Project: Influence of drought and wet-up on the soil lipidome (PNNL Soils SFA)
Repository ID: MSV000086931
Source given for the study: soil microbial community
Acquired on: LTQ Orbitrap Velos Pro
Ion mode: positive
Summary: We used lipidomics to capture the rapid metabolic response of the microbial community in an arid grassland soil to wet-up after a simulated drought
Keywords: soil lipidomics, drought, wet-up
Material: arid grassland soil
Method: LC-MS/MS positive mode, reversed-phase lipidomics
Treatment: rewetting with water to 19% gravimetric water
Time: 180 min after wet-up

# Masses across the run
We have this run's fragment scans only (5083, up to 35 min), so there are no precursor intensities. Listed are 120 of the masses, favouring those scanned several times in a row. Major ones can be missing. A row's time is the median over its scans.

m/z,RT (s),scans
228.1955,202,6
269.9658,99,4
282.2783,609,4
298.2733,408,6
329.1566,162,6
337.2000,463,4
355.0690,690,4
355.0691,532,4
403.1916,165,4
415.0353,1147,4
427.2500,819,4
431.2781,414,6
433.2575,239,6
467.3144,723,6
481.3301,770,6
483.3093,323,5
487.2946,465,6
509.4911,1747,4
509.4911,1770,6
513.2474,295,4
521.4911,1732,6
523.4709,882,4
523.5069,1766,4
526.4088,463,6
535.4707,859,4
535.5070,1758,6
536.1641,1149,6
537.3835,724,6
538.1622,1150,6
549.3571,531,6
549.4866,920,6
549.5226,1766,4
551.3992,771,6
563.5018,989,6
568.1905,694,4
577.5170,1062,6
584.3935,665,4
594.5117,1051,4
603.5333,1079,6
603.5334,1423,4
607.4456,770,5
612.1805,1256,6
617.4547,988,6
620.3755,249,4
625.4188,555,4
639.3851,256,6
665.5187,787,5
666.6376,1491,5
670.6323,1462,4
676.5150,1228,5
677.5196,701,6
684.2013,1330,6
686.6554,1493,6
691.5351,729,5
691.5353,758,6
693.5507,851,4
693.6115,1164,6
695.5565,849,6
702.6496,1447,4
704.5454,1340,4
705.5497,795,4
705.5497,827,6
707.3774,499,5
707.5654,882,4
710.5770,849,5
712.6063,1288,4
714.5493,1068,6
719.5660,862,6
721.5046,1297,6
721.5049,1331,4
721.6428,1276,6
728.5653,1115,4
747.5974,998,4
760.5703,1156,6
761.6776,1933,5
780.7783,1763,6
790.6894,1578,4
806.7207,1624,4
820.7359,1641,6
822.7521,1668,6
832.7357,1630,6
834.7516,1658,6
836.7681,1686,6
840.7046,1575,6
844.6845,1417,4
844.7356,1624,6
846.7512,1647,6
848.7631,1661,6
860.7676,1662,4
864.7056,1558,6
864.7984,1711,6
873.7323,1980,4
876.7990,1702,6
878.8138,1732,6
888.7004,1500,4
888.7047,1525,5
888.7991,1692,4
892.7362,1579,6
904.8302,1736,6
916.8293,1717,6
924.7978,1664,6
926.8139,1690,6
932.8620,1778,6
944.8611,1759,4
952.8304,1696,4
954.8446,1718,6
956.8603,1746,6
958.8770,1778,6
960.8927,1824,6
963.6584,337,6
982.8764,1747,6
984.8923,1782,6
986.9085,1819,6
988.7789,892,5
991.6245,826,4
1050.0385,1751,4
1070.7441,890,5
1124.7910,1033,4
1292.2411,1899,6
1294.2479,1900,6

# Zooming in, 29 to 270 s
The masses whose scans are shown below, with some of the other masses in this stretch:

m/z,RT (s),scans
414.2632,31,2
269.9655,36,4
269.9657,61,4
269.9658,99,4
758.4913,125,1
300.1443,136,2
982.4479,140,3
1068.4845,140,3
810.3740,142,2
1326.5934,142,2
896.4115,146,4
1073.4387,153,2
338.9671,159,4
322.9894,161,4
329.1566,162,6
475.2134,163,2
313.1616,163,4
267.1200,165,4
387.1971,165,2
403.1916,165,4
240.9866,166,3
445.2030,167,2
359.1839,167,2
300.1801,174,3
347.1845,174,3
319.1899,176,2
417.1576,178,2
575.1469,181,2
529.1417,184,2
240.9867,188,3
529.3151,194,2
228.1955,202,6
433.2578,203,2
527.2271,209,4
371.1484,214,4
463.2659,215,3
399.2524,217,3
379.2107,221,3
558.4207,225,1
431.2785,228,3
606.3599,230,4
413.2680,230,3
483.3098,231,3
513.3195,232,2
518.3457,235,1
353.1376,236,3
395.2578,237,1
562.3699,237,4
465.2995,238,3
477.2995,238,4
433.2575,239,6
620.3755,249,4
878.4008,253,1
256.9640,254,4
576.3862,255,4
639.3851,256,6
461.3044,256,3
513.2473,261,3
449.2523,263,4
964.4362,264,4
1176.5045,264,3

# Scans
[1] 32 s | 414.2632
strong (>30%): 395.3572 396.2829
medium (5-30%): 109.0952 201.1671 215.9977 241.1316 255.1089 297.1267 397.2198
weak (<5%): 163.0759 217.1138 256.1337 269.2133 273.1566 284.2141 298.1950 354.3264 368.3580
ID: Ion formula probably C25H36NO4+. This scan alone may not settle the call. Much of the strong signal is not assigned to this ion.

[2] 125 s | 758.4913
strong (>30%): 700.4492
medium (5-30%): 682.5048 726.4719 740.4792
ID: Candidate ion formulas, none certain: C42H68N3O9+, score 0.14. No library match.

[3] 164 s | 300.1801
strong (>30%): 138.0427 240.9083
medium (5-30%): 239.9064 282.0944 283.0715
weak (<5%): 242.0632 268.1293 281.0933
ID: Ion formula C15H26NO5+; adduct and structure open. This scan alone may not settle the call. Much of the strong signal is not assigned to this ion.

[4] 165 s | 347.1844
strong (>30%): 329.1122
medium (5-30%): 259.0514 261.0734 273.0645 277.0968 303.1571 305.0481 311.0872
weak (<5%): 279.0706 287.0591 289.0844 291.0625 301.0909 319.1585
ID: Ion formula C20H27O5+; adduct and structure open. This scan alone may not settle the call. Much of the strong signal is not assigned to this ion.

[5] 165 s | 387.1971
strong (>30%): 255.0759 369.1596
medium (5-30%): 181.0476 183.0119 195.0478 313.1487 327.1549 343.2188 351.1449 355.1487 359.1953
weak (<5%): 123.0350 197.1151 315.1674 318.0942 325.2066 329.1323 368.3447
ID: Ion formula probably C17H32NaO8+. This scan alone may not settle the call. Much of the strong signal is not assigned to this ion.

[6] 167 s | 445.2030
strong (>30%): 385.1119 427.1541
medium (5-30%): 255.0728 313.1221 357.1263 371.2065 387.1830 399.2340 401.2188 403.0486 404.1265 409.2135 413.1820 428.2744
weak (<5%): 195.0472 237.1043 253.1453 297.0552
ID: Ion formula C19H34NaO10+; adduct and structure open. This scan alone may not settle the call. Much of the strong signal is not assigned to this ion.

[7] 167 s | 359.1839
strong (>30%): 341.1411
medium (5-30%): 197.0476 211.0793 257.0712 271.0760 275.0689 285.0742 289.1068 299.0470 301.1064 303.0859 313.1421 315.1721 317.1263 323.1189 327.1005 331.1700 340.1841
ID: Ion formula C21H27O5+; adduct and structure open. This scan alone may not settle the call. Much of the strong signal is not assigned to this ion.

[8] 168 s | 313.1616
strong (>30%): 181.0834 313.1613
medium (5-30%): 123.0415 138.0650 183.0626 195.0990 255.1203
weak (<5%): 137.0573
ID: Likely formula C14H26O6 ([M+Na]+, ion C14H26NaO6+). (p = 0.88).
Peaks: m/z 123.0415 C5H8NaO2+; m/z 137.0573 C6H10NaO2+; m/z 181.0834 C8H14NaO3+; m/z 183.0626 C7H12NaO4+; m/z 195.0990 C9H16NaO3+; m/z 255.1203 C11H20NaO5+ loss of C3H6O; m/z 313.1613 C14H26NaO6+ precursor

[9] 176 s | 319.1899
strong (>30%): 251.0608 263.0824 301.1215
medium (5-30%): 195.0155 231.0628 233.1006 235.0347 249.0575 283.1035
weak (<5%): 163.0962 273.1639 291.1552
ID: Ion formula C19H27O4+; adduct and structure open. This scan alone may not settle the call. Much of the strong signal is not assigned to this ion.

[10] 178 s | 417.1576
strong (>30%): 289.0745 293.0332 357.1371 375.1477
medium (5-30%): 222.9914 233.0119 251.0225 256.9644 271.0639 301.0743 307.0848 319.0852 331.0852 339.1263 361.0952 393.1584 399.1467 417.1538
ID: Neutral losses: H2O to 399.1467, C2H2O to 375.1477, C4H8 to 361.0952, C2H4O2 to 357.1371. Candidate ion formulas, none certain: C20H25N4O4S+, score 0.55. Top candidate: [M+H]+ of C20H24N4O4S. Under C20H25N4O4S+: assigned ions: 399.1467 C20H23N4O3S+, 375.1477 C18H23N4O3S+, 361.0952 C16H17N4O4S+, 357.1371 C18H21N4O2S+, 339.1263 C18H19N4OS+, 331.0852 C15H15N4O3S+, 319.0852 C14H15N4O3S+, 307.0848 C13H15N4O3S+, 301.0743 C14H13N4O2S+, 293.0332 C11H9N4O4S+, 289.0745 C13H13N4O2S+, 271.0639 C13H11N4OS+, 251.0225 C9H7N4O3S+, 233.0119 C9H5N4O2S+. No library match.

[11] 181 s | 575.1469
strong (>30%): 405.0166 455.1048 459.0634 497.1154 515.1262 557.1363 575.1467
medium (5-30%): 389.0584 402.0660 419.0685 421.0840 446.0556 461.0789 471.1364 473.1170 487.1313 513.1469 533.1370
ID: Neutral losses: H2O to 557.1363, C2H2O to 533.1370, C2H4O2 to 515.1262. Candidate ion formulas, none certain: C38H23O6+, score 0.83; C30H27N2O8S+, score 0.12. Under C38H23O6+: peaks explained: 557.1363 C38H21O5+, 533.1370 C36H21O5+, 515.1262 C36H19O4+, 513.1469 C37H21O3+, 487.1313 C35H19O3+, 471.1364 C35H19O2+. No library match.

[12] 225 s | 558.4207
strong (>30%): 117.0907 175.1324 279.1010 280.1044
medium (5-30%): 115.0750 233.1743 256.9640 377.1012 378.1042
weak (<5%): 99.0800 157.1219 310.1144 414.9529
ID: [M+NH4]+ of C27H56O10, probably PPG (9), CC(O)COC(C)COC(C)COC(C)COC(C)COC(C)COC(C)COC(C)COC(C)CO. (p = 0.76).
Possible structures for C27H56O10 [M+NH4]+ (probability): PPG (9), CC(O)COC(C)COC(C)COC(C)COC(C)COC(C)COC(C)COC(C)COC(C)CO, p=0.76; none of these, p=0.24
Peaks: m/z 115.0750 C6H11O2+; m/z 117.0907 C6H13O2+; m/z 175.1324 C9H19O3+; m/z 233.1743 C12H25O4+

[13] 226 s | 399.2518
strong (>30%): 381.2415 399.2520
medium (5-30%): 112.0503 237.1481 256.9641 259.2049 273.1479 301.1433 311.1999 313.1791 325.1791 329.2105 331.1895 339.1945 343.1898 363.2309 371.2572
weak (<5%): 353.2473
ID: Likely formula C25H34O4 ([M+H]+, ion C25H35O4+). (p = 0.75).
Possible structures for C25H34O4 [M+H]+ (probability): C=C(C)C1CC23C(=O)C(C(=O)C(C)C)=C(O)C(CC=C(C)C)(CC2C1(C)C)C3=O, p=0.14; CC(C)=CCC1(CC=C(C)C)C(=O)C(C(=O)C(C)C)=C(O)C2=C1OC(C)(C)C=C2, p=0.05; none of these, p=0.81
Peaks: m/z 237.1481 C14H21O3+; m/z 259.2049 C18H27O+; m/z 273.1479 C17H21O3+; m/z 301.1433 C18H21O4+ loss of C7H14; m/z 311.1999 C21H27O2+ loss of C4H8O2; m/z 313.1791 C20H25O3+ loss of C5H10O; m/z 325.1791 C21H25O3+ loss of C4H10O; m/z 329.2105 C21H29O3+ loss of C4H6O; m/z 331.1895 C20H27O4+ loss of C5H8; m/z 339.1945 C22H27O3+ loss of C3H8O; m/z 343.1898 C21H27O4+ loss of C4H8; m/z 353.2473 C24H33O2+ loss of CH2O2; m/z 363.2309 C25H31O2+ loss of 2 H2O; m/z 371.2572 C24H35O3+ loss of CO; m/z 381.2415 C25H33O3+ loss of H2O; m/z 399.2520 C25H35O4+ precursor

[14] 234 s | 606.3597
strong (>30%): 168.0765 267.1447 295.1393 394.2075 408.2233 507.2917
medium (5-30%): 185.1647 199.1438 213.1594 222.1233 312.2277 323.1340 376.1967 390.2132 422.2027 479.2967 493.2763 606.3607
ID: No formula scored well. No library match.

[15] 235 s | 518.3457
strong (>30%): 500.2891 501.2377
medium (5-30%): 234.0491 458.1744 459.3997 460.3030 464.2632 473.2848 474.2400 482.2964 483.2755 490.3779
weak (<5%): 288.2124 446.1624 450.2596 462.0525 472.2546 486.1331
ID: Ion formula probably C30H48NO6+. This scan alone may not settle the call. Much of the strong signal is not assigned to this ion.

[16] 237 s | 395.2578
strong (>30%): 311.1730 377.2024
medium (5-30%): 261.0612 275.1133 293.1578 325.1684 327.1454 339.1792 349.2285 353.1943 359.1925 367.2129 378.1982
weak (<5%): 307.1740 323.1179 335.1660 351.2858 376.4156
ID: Ion formula probably C26H35O3+. This ion alone may not settle the call. Much of the strong signal is not assigned to this ion.

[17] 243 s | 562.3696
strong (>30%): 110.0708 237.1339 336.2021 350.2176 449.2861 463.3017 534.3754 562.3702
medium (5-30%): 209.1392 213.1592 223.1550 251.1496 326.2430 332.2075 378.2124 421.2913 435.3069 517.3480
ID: Likely formula C28H47N7O5 ([M+H]+, ion C28H48N7O5+). (p = 0.80).
Peaks: m/z 110.0708 C5H8N3+; m/z 209.1392 C10H17N4O+; m/z 213.1592 C11H21N2O2+; m/z 223.1550 C11H19N4O+; m/z 237.1339 C11H17N4O2+; m/z 251.1496 C12H19N4O2+; m/z 326.2430 C17H32N3O3+; m/z 332.2075 C17H26N5O2+; m/z 336.2021 C16H26N5O3+; m/z 350.2176 C17H28N5O3+; m/z 378.2124 C18H28N5O4+; m/z 421.2913 C21H37N6O3+; m/z 435.3069 C22H39N6O3+; m/z 449.2861 C22H37N6O4+; m/z 463.3017 C23H39N6O4+ loss of C5H9NO; m/z 517.3480 C27H45N6O4+ loss of CH3NO; m/z 534.3754 C27H48N7O4+ loss of CO; m/z 562.3702 C28H48N7O5+ precursor

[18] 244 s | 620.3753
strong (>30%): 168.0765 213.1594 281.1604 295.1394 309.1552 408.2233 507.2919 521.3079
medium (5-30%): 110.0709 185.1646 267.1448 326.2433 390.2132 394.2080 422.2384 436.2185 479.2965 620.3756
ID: Low-mass fragments fit 110.0709 C5H8N3+. No formula scored well. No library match.

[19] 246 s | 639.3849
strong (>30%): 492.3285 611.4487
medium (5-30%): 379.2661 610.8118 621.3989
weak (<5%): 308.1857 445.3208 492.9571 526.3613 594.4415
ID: Ion formula probably C34H51N6O6+. This scan alone may not settle the call. (p = 0.81).
Peaks: m/z 379.2661 C15H35N6O5+

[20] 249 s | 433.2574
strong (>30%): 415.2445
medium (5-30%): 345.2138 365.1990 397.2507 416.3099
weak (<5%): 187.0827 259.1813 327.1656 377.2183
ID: Ion formula probably C25H37O6+.

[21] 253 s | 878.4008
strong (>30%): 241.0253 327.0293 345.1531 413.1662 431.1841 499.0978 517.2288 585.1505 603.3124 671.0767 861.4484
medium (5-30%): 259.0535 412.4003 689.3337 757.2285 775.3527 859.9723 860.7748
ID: Ion formula probably C40H64NO20+. This ion alone may not settle the call. (p = 0.75).
Peaks: m/z 345.1531 C16H25O8+; m/z 413.1662 C16H29O12+; m/z 431.1841 C27H27O5+; m/z 585.1505 C21H31NO18+•; m/z 603.3124 C33H47O10+; m/z 689.3337 C33H53O15+

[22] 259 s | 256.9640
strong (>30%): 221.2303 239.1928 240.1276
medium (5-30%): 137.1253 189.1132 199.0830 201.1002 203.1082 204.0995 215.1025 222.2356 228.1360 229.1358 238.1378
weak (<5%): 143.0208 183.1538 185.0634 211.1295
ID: Likely inorganic or metal-containing ion. This scan alone may not settle the call. (p = 0.78)

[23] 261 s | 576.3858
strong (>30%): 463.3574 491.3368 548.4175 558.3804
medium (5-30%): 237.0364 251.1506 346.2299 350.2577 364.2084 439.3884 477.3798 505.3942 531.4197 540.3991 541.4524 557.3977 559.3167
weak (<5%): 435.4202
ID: Ion formula probably C29H50N7O5+. This scan alone may not settle the call.

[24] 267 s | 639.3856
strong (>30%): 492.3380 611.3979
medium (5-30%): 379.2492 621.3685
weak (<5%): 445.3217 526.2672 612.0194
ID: Ion formula probably C34H51N6O6+. This scan alone may not settle the call. (p = 0.81).
Peaks: m/z 379.2492 C23H31N4O+; m/z 492.3380 C25H44N6O4+•; m/z 526.2672 C27H36N5O6+

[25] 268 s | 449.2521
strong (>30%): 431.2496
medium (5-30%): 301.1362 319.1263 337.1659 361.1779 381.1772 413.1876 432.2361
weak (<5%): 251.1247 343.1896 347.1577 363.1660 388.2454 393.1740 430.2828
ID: Ion formula probably C25H37O7+. This scan alone may not settle the call. Much of the strong signal is not assigned to this ion.

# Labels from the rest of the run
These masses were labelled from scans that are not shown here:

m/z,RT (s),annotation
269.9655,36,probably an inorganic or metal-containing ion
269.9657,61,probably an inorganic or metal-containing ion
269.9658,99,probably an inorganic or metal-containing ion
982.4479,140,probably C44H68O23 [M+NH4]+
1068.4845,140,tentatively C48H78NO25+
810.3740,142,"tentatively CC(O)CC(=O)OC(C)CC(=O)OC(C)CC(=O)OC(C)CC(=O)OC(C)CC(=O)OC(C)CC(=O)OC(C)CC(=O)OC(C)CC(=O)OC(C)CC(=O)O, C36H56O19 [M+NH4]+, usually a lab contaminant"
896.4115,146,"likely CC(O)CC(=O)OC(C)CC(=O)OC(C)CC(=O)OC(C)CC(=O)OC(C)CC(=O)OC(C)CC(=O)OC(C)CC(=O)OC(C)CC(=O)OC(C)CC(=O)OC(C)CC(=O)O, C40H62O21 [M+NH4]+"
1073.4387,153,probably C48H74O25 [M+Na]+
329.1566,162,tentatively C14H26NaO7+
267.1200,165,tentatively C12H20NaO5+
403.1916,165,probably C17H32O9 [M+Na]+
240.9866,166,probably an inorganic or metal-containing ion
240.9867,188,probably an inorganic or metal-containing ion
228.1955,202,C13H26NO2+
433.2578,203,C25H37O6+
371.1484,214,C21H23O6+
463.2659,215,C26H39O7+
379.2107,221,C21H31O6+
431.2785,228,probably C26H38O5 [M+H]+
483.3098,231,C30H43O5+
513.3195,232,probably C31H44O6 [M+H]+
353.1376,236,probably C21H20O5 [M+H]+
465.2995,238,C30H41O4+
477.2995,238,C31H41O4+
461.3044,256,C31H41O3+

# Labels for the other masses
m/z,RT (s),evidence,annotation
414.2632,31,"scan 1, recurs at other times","tentatively C25H36NO4+ (the spectrum may be mixed) (perhaps background, or a peak's tail)"
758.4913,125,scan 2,no label
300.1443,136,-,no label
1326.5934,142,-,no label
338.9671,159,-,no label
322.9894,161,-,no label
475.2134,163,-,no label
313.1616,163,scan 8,probably C14H26O6 [M+Na]+
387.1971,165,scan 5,tentatively C17H32NaO8+ (the spectrum may be mixed)
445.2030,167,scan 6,probably C19H34NaO10+ (the spectrum may be mixed)
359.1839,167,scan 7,probably C21H27O5+ (the spectrum may be mixed)
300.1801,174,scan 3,probably C15H26NO5+ (the spectrum may be mixed)
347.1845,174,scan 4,probably C20H27O5+ (the spectrum may be mixed)
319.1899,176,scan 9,probably C19H27O4+ (the spectrum may be mixed)
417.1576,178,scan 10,no label
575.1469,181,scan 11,no label
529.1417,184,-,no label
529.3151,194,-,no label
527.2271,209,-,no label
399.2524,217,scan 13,probably C25H34O4 [M+H]+
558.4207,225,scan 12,"likely PPG (9), C27H56O10 [M+NH4]+, usually a lab contaminant"
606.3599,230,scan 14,no label
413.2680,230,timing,probably [M+H-H2O]+ of the molecule that gives 431.2785 (C26H38O5)
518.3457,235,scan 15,tentatively C30H48NO6+ (the spectrum may be mixed)
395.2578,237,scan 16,tentatively C26H35O3+ (the spectrum may be mixed)
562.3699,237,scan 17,probably C28H47N7O5 [M+H]+
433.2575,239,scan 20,tentatively C25H37O6+
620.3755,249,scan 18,no label
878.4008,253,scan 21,tentatively C40H64NO20+
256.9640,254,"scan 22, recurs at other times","probably an inorganic or metal-containing ion (perhaps background, or a peak's tail)"
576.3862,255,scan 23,tentatively C29H50N7O5+
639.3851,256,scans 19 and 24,tentatively C34H51N6O6+
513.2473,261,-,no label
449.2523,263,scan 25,tentatively C25H37O7+ (the spectrum may be mixed)
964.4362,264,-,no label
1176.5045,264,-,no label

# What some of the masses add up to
- At 228 s, 2 masses probably come from one molecule, C26H38O5: 431.2785 [M+H]+ and 413.2680 [M+H-H2O]+.